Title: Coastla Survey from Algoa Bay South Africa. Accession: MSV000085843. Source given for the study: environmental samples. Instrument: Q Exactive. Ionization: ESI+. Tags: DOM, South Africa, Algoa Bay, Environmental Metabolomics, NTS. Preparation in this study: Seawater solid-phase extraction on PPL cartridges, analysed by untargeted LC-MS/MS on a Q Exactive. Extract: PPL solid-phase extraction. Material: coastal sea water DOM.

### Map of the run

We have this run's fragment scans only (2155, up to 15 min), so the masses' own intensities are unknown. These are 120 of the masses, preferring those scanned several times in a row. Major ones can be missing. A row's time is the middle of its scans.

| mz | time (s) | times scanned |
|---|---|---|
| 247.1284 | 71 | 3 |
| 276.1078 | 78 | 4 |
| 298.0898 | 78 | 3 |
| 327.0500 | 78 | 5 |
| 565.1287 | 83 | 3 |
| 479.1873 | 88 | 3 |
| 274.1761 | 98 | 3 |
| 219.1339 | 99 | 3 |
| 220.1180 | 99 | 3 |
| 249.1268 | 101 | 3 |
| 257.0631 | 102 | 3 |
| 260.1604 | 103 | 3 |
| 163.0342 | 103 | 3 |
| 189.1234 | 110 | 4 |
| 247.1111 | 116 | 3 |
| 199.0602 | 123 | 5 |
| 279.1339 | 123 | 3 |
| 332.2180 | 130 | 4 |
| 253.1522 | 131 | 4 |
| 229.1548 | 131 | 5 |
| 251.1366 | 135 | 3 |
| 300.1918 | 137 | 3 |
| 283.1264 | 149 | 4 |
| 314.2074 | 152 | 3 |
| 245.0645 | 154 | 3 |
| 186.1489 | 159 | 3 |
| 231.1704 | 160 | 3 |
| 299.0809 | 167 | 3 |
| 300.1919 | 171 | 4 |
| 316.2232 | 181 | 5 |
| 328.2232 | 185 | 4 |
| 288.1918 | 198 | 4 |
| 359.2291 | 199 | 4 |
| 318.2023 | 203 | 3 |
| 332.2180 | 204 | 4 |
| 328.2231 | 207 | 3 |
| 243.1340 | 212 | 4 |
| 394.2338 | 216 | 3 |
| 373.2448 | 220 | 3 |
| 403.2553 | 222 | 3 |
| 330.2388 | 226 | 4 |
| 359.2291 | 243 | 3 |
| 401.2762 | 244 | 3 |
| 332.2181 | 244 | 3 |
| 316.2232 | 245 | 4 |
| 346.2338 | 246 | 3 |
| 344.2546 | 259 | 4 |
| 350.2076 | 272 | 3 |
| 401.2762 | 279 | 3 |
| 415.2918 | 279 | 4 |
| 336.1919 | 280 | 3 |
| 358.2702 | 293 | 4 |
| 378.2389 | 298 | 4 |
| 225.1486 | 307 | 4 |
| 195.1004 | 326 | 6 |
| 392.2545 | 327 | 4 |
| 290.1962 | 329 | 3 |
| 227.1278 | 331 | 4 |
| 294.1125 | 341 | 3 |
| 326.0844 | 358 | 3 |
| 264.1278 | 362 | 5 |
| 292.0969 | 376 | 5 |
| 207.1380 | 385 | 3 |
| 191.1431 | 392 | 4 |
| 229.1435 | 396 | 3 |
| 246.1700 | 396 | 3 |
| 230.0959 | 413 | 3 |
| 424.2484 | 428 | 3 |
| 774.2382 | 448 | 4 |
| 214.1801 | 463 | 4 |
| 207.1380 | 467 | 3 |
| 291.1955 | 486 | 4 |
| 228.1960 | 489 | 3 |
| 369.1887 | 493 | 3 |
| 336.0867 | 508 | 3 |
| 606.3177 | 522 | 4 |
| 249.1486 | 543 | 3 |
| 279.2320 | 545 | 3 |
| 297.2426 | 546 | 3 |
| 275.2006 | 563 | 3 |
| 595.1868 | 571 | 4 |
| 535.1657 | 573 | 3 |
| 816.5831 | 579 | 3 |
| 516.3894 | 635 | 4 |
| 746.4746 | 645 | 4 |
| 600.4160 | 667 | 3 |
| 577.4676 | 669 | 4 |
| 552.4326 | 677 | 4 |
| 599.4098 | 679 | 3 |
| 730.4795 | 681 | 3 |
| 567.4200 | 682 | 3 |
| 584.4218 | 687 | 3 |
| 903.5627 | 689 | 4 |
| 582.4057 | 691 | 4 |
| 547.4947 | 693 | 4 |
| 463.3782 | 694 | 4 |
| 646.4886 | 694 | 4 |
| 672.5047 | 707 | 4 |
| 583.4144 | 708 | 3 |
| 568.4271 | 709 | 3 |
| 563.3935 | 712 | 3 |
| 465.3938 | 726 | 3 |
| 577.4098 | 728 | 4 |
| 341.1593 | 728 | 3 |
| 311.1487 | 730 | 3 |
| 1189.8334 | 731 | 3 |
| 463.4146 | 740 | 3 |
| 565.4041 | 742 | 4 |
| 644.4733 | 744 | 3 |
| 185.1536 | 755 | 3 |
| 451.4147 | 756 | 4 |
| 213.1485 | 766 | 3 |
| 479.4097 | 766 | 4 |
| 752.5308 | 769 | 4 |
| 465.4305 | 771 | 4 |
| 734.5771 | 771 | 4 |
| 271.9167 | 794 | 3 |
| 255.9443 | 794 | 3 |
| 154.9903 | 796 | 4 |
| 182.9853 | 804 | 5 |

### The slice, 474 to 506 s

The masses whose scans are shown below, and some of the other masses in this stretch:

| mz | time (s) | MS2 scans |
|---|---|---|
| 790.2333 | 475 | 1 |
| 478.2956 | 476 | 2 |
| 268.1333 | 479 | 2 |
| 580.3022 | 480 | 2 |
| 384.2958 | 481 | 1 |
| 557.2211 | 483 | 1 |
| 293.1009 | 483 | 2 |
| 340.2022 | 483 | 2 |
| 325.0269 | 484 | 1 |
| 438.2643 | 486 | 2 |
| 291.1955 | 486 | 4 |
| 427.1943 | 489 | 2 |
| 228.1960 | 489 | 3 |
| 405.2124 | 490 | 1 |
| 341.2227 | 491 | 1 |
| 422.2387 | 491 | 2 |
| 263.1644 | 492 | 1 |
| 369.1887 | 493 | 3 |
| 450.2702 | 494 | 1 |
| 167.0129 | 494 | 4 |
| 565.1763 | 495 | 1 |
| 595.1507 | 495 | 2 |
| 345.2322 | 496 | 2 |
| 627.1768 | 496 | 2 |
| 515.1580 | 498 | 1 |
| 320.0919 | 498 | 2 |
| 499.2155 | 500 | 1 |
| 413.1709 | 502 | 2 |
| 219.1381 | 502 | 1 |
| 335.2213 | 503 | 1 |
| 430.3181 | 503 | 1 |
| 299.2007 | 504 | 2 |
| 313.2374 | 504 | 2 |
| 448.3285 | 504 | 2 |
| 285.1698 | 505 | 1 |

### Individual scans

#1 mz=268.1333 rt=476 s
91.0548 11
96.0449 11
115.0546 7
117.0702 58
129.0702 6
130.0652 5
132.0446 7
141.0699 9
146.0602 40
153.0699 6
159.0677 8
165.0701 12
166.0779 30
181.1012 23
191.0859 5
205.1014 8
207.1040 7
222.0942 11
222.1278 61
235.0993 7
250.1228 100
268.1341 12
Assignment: C17H18NO2+; most likely C17H17NO2 as [M+H]+. No structure assigned. (p = 0.84).
Assigned peaks: m/z 91.0548 C7H7+; m/z 96.0449 C5H6NO+; m/z 115.0546 C9H7+; m/z 117.0702 C9H9+; m/z 129.0702 C10H9+; m/z 130.0652 C9H8N+; m/z 132.0446 C8H6NO+; m/z 141.0699 C11H9+; m/z 146.0602 C9H8NO+; m/z 153.0699 C12H9+; m/z 165.0701 C13H9+; m/z 166.0779 C13H10+•; m/z 181.1012 C14H13+ (C3H5NO2 lost); m/z 191.0859 C15H11+ (C2H7NO2 lost); m/z 205.1014 C16H13+ (CH5NO2 lost); m/z 222.1278 C16H16N+ (CH2O2 lost); m/z 250.1228 C17H16NO+ (H2O lost); m/z 268.1341 C17H18NO2+ (precursor)

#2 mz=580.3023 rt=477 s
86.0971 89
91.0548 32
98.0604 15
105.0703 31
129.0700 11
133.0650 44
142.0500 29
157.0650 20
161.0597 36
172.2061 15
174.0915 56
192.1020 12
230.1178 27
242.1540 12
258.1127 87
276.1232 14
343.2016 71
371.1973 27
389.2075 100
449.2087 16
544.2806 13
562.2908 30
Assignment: C32H42N3O7+; most likely C32H41N3O7 as [M+H]+. No structure assigned. (p = 0.85). Likely class: Carboxylic acids and derivatives.
Assigned peaks: m/z 86.0971 C5H12N+; m/z 91.0548 C7H7+; m/z 98.0604 C5H8NO+; m/z 105.0703 C8H9+; m/z 129.0700 C10H9+; m/z 133.0650 C9H9O+; m/z 142.0500 C6H8NO3+; m/z 157.0650 C11H9O+; m/z 161.0597 C10H9O2+; m/z 172.2061 C11H26N+; m/z 174.0915 C11H12NO+; m/z 192.1020 C11H14NO2+; m/z 230.1178 C14H16NO2+; m/z 242.1540 C16H20NO+; m/z 258.1127 C15H16NO3+; m/z 276.1232 C15H18NO4+; m/z 343.2016 C20H27N2O3+; m/z 371.1973 C21H27N2O4+; m/z 389.2075 C21H29N2O5+; m/z 449.2087 C26H29N2O5+; m/z 544.2806 C32H38N3O5+ (2 H2O lost); m/z 562.2908 C32H40N3O6+ (H2O lost)

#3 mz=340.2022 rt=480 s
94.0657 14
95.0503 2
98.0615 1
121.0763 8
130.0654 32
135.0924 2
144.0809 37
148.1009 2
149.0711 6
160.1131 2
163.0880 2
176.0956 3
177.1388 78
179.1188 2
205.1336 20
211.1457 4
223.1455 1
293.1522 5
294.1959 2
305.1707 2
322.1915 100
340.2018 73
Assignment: C20H26N3O2+; most likely C20H25N3O2 as [M+H]+. No structure assigned. (p = 0.86). Likely class: Indoles and derivatives.
Assigned peaks: m/z 94.0657 C6H8N+; m/z 121.0763 C7H9N2+; m/z 130.0654 C9H8N+; m/z 144.0809 C10H10N+; m/z 149.0711 C8H9N2O+; m/z 177.1388 C11H17N2+; m/z 205.1336 C12H17N2O+; m/z 322.1915 C20H24N3O+ (H2O lost); m/z 340.2018 C20H26N3O2+ (precursor)

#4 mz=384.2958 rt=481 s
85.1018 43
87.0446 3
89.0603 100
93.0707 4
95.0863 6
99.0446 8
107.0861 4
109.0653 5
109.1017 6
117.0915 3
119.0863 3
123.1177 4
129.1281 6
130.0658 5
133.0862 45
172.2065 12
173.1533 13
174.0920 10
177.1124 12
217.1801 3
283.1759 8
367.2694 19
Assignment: C18H42NO7+; most likely C18H38O7 as [M+NH4]+. No structure assigned. (p = 0.94).
Candidates for C18H38O7 [M+NH4]+, with the chance of each: CCCCCCOCCOCCOCCOCCOCCOCCO, p=0.16; CCC(C)CCOCCOCCOCCOCCOCCOCCO, p=0.10; CC(C)CCCOCCOCCOCCOCCOCCOCCO (in silico), p=0.04; none of these, p=0.70
Assigned peaks: m/z 85.1018 C6H13+; m/z 89.0603 C4H9O2+; m/z 95.0863 C7H11+; m/z 99.0446 C5H7O2+; m/z 109.0653 C7H9O+; m/z 109.1017 C8H13+; m/z 129.1281 C8H17O+; m/z 133.0862 C6H13O3+; m/z 172.2065 C11H26N+; m/z 173.1533 C10H21O2+; m/z 177.1124 C8H17O4+; m/z 283.1759 C12H27O7+; m/z 367.2694 C18H39O7+ (NH3 lost)

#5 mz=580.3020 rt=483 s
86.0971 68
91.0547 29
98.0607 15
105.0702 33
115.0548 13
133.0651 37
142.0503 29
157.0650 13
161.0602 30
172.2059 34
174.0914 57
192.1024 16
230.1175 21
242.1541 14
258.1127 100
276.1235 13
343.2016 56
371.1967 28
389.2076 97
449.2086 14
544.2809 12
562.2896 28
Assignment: C32H42N3O7+; most likely C32H41N3O7 as [M+H]+. No structure assigned. (p = 0.85). Likely class: Carboxylic acids and derivatives.
Assigned peaks: m/z 86.0971 C5H12N+; m/z 91.0547 C7H7+; m/z 98.0607 C5H8NO+; m/z 105.0702 C8H9+; m/z 115.0548 C9H7+; m/z 133.0651 C9H9O+; m/z 142.0503 C6H8NO3+; m/z 157.0650 C11H9O+; m/z 161.0602 C10H9O2+; m/z 172.2059 C11H26N+; m/z 174.0914 C11H12NO+; m/z 192.1024 C11H14NO2+; m/z 230.1175 C14H16NO2+; m/z 242.1541 C16H20NO+; m/z 258.1127 C15H16NO3+; m/z 276.1235 C15H18NO4+; m/z 343.2016 C20H27N2O3+; m/z 371.1967 C21H27N2O4+; m/z 389.2076 C21H29N2O5+; m/z 449.2086 C26H29N2O5+; m/z 544.2809 C32H38N3O5+ (2 H2O lost)

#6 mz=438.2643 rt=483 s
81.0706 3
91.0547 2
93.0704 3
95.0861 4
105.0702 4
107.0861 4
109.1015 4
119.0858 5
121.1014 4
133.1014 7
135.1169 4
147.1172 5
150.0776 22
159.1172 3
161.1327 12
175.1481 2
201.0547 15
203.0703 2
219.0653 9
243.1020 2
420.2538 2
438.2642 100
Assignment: Tentative composition C27H36NO4+. (p = 0.78).
Assigned peaks: m/z 81.0706 C6H9+; m/z 91.0547 C7H7+; m/z 93.0704 C7H9+; m/z 95.0861 C7H11+; m/z 105.0702 C8H9+; m/z 107.0861 C8H11+; m/z 109.1015 C8H13+; m/z 119.0858 C9H11+; m/z 121.1014 C9H13+; m/z 133.1014 C10H13+; m/z 135.1169 C10H15+; m/z 147.1172 C11H15+; m/z 159.1172 C12H15+; m/z 161.1327 C12H17+; m/z 175.1481 C13H19+; m/z 201.0547 C12H9O3+; m/z 203.0703 C12H11O3+; m/z 219.0653 C12H11O4+; m/z 243.1020 C15H15O3+; m/z 420.2538 C27H34NO3+ (H2O lost); m/z 438.2642 C27H36NO4+ (precursor)

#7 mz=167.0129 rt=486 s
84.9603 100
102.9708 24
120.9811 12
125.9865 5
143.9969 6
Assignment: Likely inorganic or metal-containing ion. (p = 0.80)

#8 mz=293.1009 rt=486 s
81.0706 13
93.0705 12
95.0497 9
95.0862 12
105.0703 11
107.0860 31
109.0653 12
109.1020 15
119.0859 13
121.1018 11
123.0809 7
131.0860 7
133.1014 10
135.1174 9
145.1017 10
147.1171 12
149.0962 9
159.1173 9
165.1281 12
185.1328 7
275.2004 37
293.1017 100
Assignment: Fragments with one fitting formula: 165.1281 C11H17O+, 159.1173 C12H15+, 149.0962 C10H13O+, 147.1171 C11H15+, 145.1017 C11H13+, 135.1174 C10H15+, 133.1014 C10H13+, 131.0860 C10H11+, 123.0809 C8H11O+, 121.1018 C9H13+, 119.0859 C9H11+, 109.0653 C7H9O+, 107.0860 C8H11+, 105.0703 C8H9+, 95.0862 C7H11+, 95.0497 C6H7O+, 93.0705 C7H9+. No formula scored well. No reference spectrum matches.

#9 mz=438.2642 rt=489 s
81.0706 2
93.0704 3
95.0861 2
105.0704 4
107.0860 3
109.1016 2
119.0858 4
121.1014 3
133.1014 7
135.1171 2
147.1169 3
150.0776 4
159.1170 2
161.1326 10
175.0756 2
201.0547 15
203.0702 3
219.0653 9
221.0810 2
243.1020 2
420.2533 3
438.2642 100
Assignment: Tentative composition C27H36NO4+. (p = 0.78).
Assigned peaks: m/z 81.0706 C6H9+; m/z 93.0704 C7H9+; m/z 95.0861 C7H11+; m/z 105.0704 C8H9+; m/z 107.0860 C8H11+; m/z 109.1016 C8H13+; m/z 119.0858 C9H11+; m/z 121.1014 C9H13+; m/z 133.1014 C10H13+; m/z 135.1171 C10H15+; m/z 147.1169 C11H15+; m/z 159.1170 C12H15+; m/z 161.1326 C12H17+; m/z 175.0756 C11H11O2+; m/z 201.0547 C12H9O3+; m/z 203.0702 C12H11O3+; m/z 219.0653 C12H11O4+; m/z 221.0810 C12H13O4+; m/z 243.1020 C15H15O3+; m/z 420.2533 C27H34NO3+ (H2O lost); m/z 438.2642 C27H36NO4+ (precursor)

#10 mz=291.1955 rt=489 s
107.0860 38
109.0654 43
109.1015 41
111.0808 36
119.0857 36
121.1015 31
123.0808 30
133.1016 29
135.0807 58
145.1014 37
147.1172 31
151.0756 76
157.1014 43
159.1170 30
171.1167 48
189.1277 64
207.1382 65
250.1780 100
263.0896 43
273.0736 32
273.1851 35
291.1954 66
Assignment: Composition C18H27O3+; not identified further. (p = 0.99).
Assigned peaks: m/z 107.0860 C8H11+; m/z 109.0654 C7H9O+; m/z 109.1015 C8H13+; m/z 111.0808 C7H11O+; m/z 119.0857 C9H11+; m/z 121.1015 C9H13+; m/z 123.0808 C8H11O+; m/z 133.1016 C10H13+; m/z 135.0807 C9H11O+; m/z 145.1014 C11H13+; m/z 147.1172 C11H15+; m/z 151.0756 C9H11O2+; m/z 157.1014 C12H13+; m/z 159.1170 C12H15+; m/z 171.1167 C13H15+; m/z 189.1277 C13H17O+; m/z 207.1382 C13H19O2+ (C5H8O lost); m/z 273.1851 C18H25O2+ (H2O lost); m/z 291.1954 C18H27O3+ (precursor)

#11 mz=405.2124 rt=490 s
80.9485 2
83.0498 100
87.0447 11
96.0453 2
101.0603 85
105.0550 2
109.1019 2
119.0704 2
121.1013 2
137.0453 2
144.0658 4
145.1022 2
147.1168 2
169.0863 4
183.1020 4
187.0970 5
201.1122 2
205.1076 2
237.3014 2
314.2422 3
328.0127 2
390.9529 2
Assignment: C19H33O9+; most likely C19H32O9 as [M+H]+. No structure assigned. (p = 0.90).
Assigned peaks: m/z 83.0498 C5H7O+; m/z 87.0447 C4H7O2+; m/z 101.0603 C5H9O2+; m/z 187.0970 C9H15O4+

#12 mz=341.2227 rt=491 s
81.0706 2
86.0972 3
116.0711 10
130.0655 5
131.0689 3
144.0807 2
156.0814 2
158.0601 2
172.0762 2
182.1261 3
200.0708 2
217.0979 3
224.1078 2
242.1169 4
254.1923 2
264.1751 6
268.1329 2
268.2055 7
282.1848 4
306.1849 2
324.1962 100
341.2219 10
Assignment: C21H29N2O2+; most likely C21H28N2O2 as [M+H]+. No structure assigned. (p = 0.93).
Candidates for C21H28N2O2 [M+H]+, with the chance of each: CCCCCC=CC=CCNC(Cc1c[nH]c2ccccc12)C(=O)O, p=0.29; CC(C)=CCCC(C)=CCNC(Cc1c[nH]c2ccccc12)C(=O)O, p=0.27; none of these, p=0.44
Assigned peaks: m/z 116.0711 C5H10NO2+; m/z 130.0655 C9H8N+; m/z 264.1751 C19H22N+ (C2H7NO2 lost); m/z 324.1962 C21H26NO2+ (NH3 lost); m/z 341.2219 C21H29N2O2+ (precursor)

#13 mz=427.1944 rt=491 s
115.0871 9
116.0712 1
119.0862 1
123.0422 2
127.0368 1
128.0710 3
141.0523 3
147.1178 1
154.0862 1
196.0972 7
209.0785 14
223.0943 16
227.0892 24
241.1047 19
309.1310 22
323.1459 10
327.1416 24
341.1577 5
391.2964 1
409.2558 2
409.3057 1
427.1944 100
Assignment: Comes out with scan 11, and together they fit one molecule, C19H32O9, as [M+H]+ there and [M+Na]+ here. So this ion is probably C19H32NaO9+.
Assigned peaks: m/z 123.0422 C5H8NaO2+; m/z 127.0368 C4H8NaO3+; m/z 141.0523 C5H10NaO3+; m/z 209.0785 C9H14NaO4+; m/z 223.0943 C10H16NaO4+; m/z 227.0892 C9H16NaO5+; m/z 241.1047 C10H18NaO5+; m/z 309.1310 C14H22NaO6+; m/z 327.1416 C14H24NaO7+; m/z 341.1577 C15H26NaO7+ (C4H6O2 lost); m/z 427.1944 C19H32NaO9+ (precursor)

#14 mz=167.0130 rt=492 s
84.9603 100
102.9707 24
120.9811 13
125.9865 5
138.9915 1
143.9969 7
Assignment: Likely inorganic or metal-containing ion. (p = 0.80)

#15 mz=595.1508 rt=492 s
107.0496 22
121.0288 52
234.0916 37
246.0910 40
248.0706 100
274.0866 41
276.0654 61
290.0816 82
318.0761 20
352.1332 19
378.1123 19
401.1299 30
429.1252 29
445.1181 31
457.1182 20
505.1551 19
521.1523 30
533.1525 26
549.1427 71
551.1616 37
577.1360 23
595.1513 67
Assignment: Precursor loses CO2 to 551.1616, C2H2O3 to 521.1523. Fragments with one fitting formula: 107.0496 C7H7O+. No formula scored well. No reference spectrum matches.

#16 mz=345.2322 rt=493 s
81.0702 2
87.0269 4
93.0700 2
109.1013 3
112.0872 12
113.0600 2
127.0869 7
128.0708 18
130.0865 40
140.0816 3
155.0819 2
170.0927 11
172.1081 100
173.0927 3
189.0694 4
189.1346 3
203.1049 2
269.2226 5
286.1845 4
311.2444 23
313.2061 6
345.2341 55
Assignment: Formula only (level 4): C16H32N4O2S, [M+H]+.
Assigned peaks: m/z 112.0872 C5H10N3+; m/z 127.0869 C6H11N2O+; m/z 128.0708 C6H10NO2+; m/z 130.0865 C6H12NO2+; m/z 170.0927 C7H12N3O2+; m/z 172.1081 C7H14N3O2+; m/z 269.2226 C15H29N2O2+ (CH4N2S lost); m/z 311.2444 C16H31N4O2+ (H2S lost); m/z 313.2061 C15H29N4OS+ (CH4O lost); m/z 345.2341 C16H33N4O2S+ (precursor)

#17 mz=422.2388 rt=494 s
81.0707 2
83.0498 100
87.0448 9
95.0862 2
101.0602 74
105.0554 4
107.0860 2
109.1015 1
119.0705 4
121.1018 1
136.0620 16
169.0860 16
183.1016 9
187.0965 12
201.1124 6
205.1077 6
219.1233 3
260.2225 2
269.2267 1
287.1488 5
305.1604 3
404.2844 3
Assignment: Comes out with scan 11, and together they fit one molecule, C19H32O9, as [M+H]+ there and [M+NH4]+ here. So this ion is probably C19H36NO9+.
Assigned peaks: m/z 83.0498 C5H7O+; m/z 87.0448 C4H7O2+; m/z 101.0602 C5H9O2+; m/z 105.0554 C4H9O3+; m/z 169.0860 C9H13O3+; m/z 183.1016 C10H15O3+; m/z 187.0965 C9H15O4+; m/z 201.1124 C10H17O4+; m/z 205.1077 C9H17O5+; m/z 287.1488 C14H23O6+

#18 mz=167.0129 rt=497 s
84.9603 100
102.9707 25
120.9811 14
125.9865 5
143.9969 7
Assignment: Likely inorganic or metal-containing ion. (p = 0.80)

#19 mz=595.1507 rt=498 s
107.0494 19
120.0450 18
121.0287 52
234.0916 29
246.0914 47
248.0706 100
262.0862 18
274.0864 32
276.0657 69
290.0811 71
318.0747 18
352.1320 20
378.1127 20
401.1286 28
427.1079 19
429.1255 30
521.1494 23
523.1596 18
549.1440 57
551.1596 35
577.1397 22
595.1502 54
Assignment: Fragments with one fitting formula: 107.0494 C7H7O+. Candidate ion formulas, none certain: C36H23N2O7+ 0.38. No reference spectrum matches.

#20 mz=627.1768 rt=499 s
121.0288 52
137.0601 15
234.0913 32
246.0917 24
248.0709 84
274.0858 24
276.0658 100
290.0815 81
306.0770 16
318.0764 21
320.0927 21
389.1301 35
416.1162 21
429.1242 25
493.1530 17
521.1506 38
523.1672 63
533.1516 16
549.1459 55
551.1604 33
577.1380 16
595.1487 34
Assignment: Fragments with one fitting formula: 137.0601 C8H9O2+. No formula scored well. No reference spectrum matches.

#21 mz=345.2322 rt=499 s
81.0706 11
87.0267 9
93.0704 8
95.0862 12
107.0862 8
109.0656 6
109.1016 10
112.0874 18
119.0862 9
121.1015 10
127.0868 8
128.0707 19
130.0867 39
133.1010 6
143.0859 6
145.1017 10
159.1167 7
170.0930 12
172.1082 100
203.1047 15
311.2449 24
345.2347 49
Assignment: Precursor loses H2S to 311.2449. Candidate ion formulas, none certain: C16H33N4O2S+ 0.70. If right, neutral C16H32N4O2S, [M+H]+. If C16H33N4O2S+: assigned product ions: 311.2449 C16H31N4O2+, 172.1082 C7H14N3O2+, 170.0930 C7H12N3O2+, 159.1167 C12H15+, 145.1017 C11H13+, 143.0859 C11H11+, 133.1010 C10H13+, 130.0867 C6H12NO2+, 128.0707 C6H10NO2+, 127.0868 C6H11N2O+, 121.1015 C9H13+, 119.0862 C9H11+, 112.0874 C5H10N3+, 109.1016 C8H13+, 109.0656 C7H9O+, 107.0862 C8H11+, 95.0862 C7H11+, 93.0704 C7H9+, 87.0267 C4H7S+, 81.0706 C6H9+. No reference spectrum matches.

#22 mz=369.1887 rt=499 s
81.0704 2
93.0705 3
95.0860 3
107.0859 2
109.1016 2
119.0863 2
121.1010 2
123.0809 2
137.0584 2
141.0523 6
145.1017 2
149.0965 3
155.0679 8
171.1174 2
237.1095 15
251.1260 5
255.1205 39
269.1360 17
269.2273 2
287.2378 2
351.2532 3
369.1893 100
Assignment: C17H30NaO7+; most likely C17H30O7 as [M+Na]+. No structure assigned. (p = 0.96).
Assigned peaks: m/z 81.0704 C6H9+; m/z 93.0705 C7H9+; m/z 95.0860 C7H11+; m/z 107.0859 C8H11+; m/z 109.1016 C8H13+; m/z 119.0863 C9H11+; m/z 121.1010 C9H13+; m/z 123.0809 C8H11O+; m/z 137.0584 C6H10NaO2+; m/z 141.0523 C5H10NaO3+; m/z 145.1017 C11H13+; m/z 149.0965 C10H13O+; m/z 155.0679 C6H12NaO3+; m/z 171.1174 C13H15+; m/z 237.1095 C11H18NaO4+; m/z 251.1260 C12H20NaO4+; m/z 255.1205 C11H20NaO5+; m/z 269.1360 C12H22NaO5+; m/z 369.1893 C17H30NaO7+ (precursor)

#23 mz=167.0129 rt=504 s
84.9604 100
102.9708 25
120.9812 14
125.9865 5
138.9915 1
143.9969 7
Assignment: Likely inorganic or metal-containing ion. (p = 0.80)

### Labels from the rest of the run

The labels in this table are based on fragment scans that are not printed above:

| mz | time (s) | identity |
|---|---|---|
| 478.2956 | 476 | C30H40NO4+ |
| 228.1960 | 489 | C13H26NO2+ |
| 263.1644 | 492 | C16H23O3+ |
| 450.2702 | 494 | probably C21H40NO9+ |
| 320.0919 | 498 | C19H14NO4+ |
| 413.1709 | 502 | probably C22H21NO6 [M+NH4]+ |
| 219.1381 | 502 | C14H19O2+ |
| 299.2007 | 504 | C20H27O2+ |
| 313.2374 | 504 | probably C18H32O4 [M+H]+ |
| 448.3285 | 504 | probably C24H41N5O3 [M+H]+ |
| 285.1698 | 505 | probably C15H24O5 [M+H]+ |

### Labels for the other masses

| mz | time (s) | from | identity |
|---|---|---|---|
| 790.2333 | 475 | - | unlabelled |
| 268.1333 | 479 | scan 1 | probably C17H17NO2 [M+H]+ |
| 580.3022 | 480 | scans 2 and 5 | probably C32H41N3O7 [M+H]+ |
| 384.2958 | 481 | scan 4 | probably C18H38O7 [M+NH4]+ |
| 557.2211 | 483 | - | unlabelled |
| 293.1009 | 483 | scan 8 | unlabelled |
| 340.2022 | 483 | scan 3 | probably C20H25N3O2 [M+H]+ |
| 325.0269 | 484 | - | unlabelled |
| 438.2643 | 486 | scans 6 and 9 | tentatively C27H36NO4+ |
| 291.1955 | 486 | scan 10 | C18H27O3+ |
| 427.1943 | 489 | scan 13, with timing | probably [M+Na]+ of the molecule that gives 405.2124 (C19H32O9) |
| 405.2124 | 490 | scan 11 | probably C19H32O9 [M+H]+ |
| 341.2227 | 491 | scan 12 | probably C21H28N2O2 [M+H]+ |
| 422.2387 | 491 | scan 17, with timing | probably [M+NH4]+ of the molecule that gives 405.2124 (C19H32O9) |
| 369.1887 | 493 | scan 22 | probably C17H30O7 [M+Na]+ |
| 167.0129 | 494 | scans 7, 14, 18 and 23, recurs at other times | probably an inorganic or metal-containing ion (perhaps background, or a peak's tail) |
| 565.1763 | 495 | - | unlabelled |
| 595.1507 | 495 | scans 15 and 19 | unlabelled |
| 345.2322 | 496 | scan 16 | probably C16H32N4O2S [M+H]+ |
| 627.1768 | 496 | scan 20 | unlabelled |
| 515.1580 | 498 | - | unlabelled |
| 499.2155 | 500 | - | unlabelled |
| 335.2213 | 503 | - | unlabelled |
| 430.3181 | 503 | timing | probably [M+H-H2O]+ of the molecule that gives 448.3285 (C24H41N5O3) |

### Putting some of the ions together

- At 490 s, 3 masses probably come from one molecule, C19H32O9: 405.2124 [M+H]+, 427.1943 [M+Na]+ and 422.2387 [M+NH4]+.
- At 504 s, 2 masses probably come from one molecule, C24H41N5O3: 448.3285 [M+H]+ and 430.3181 [M+H-H2O]+.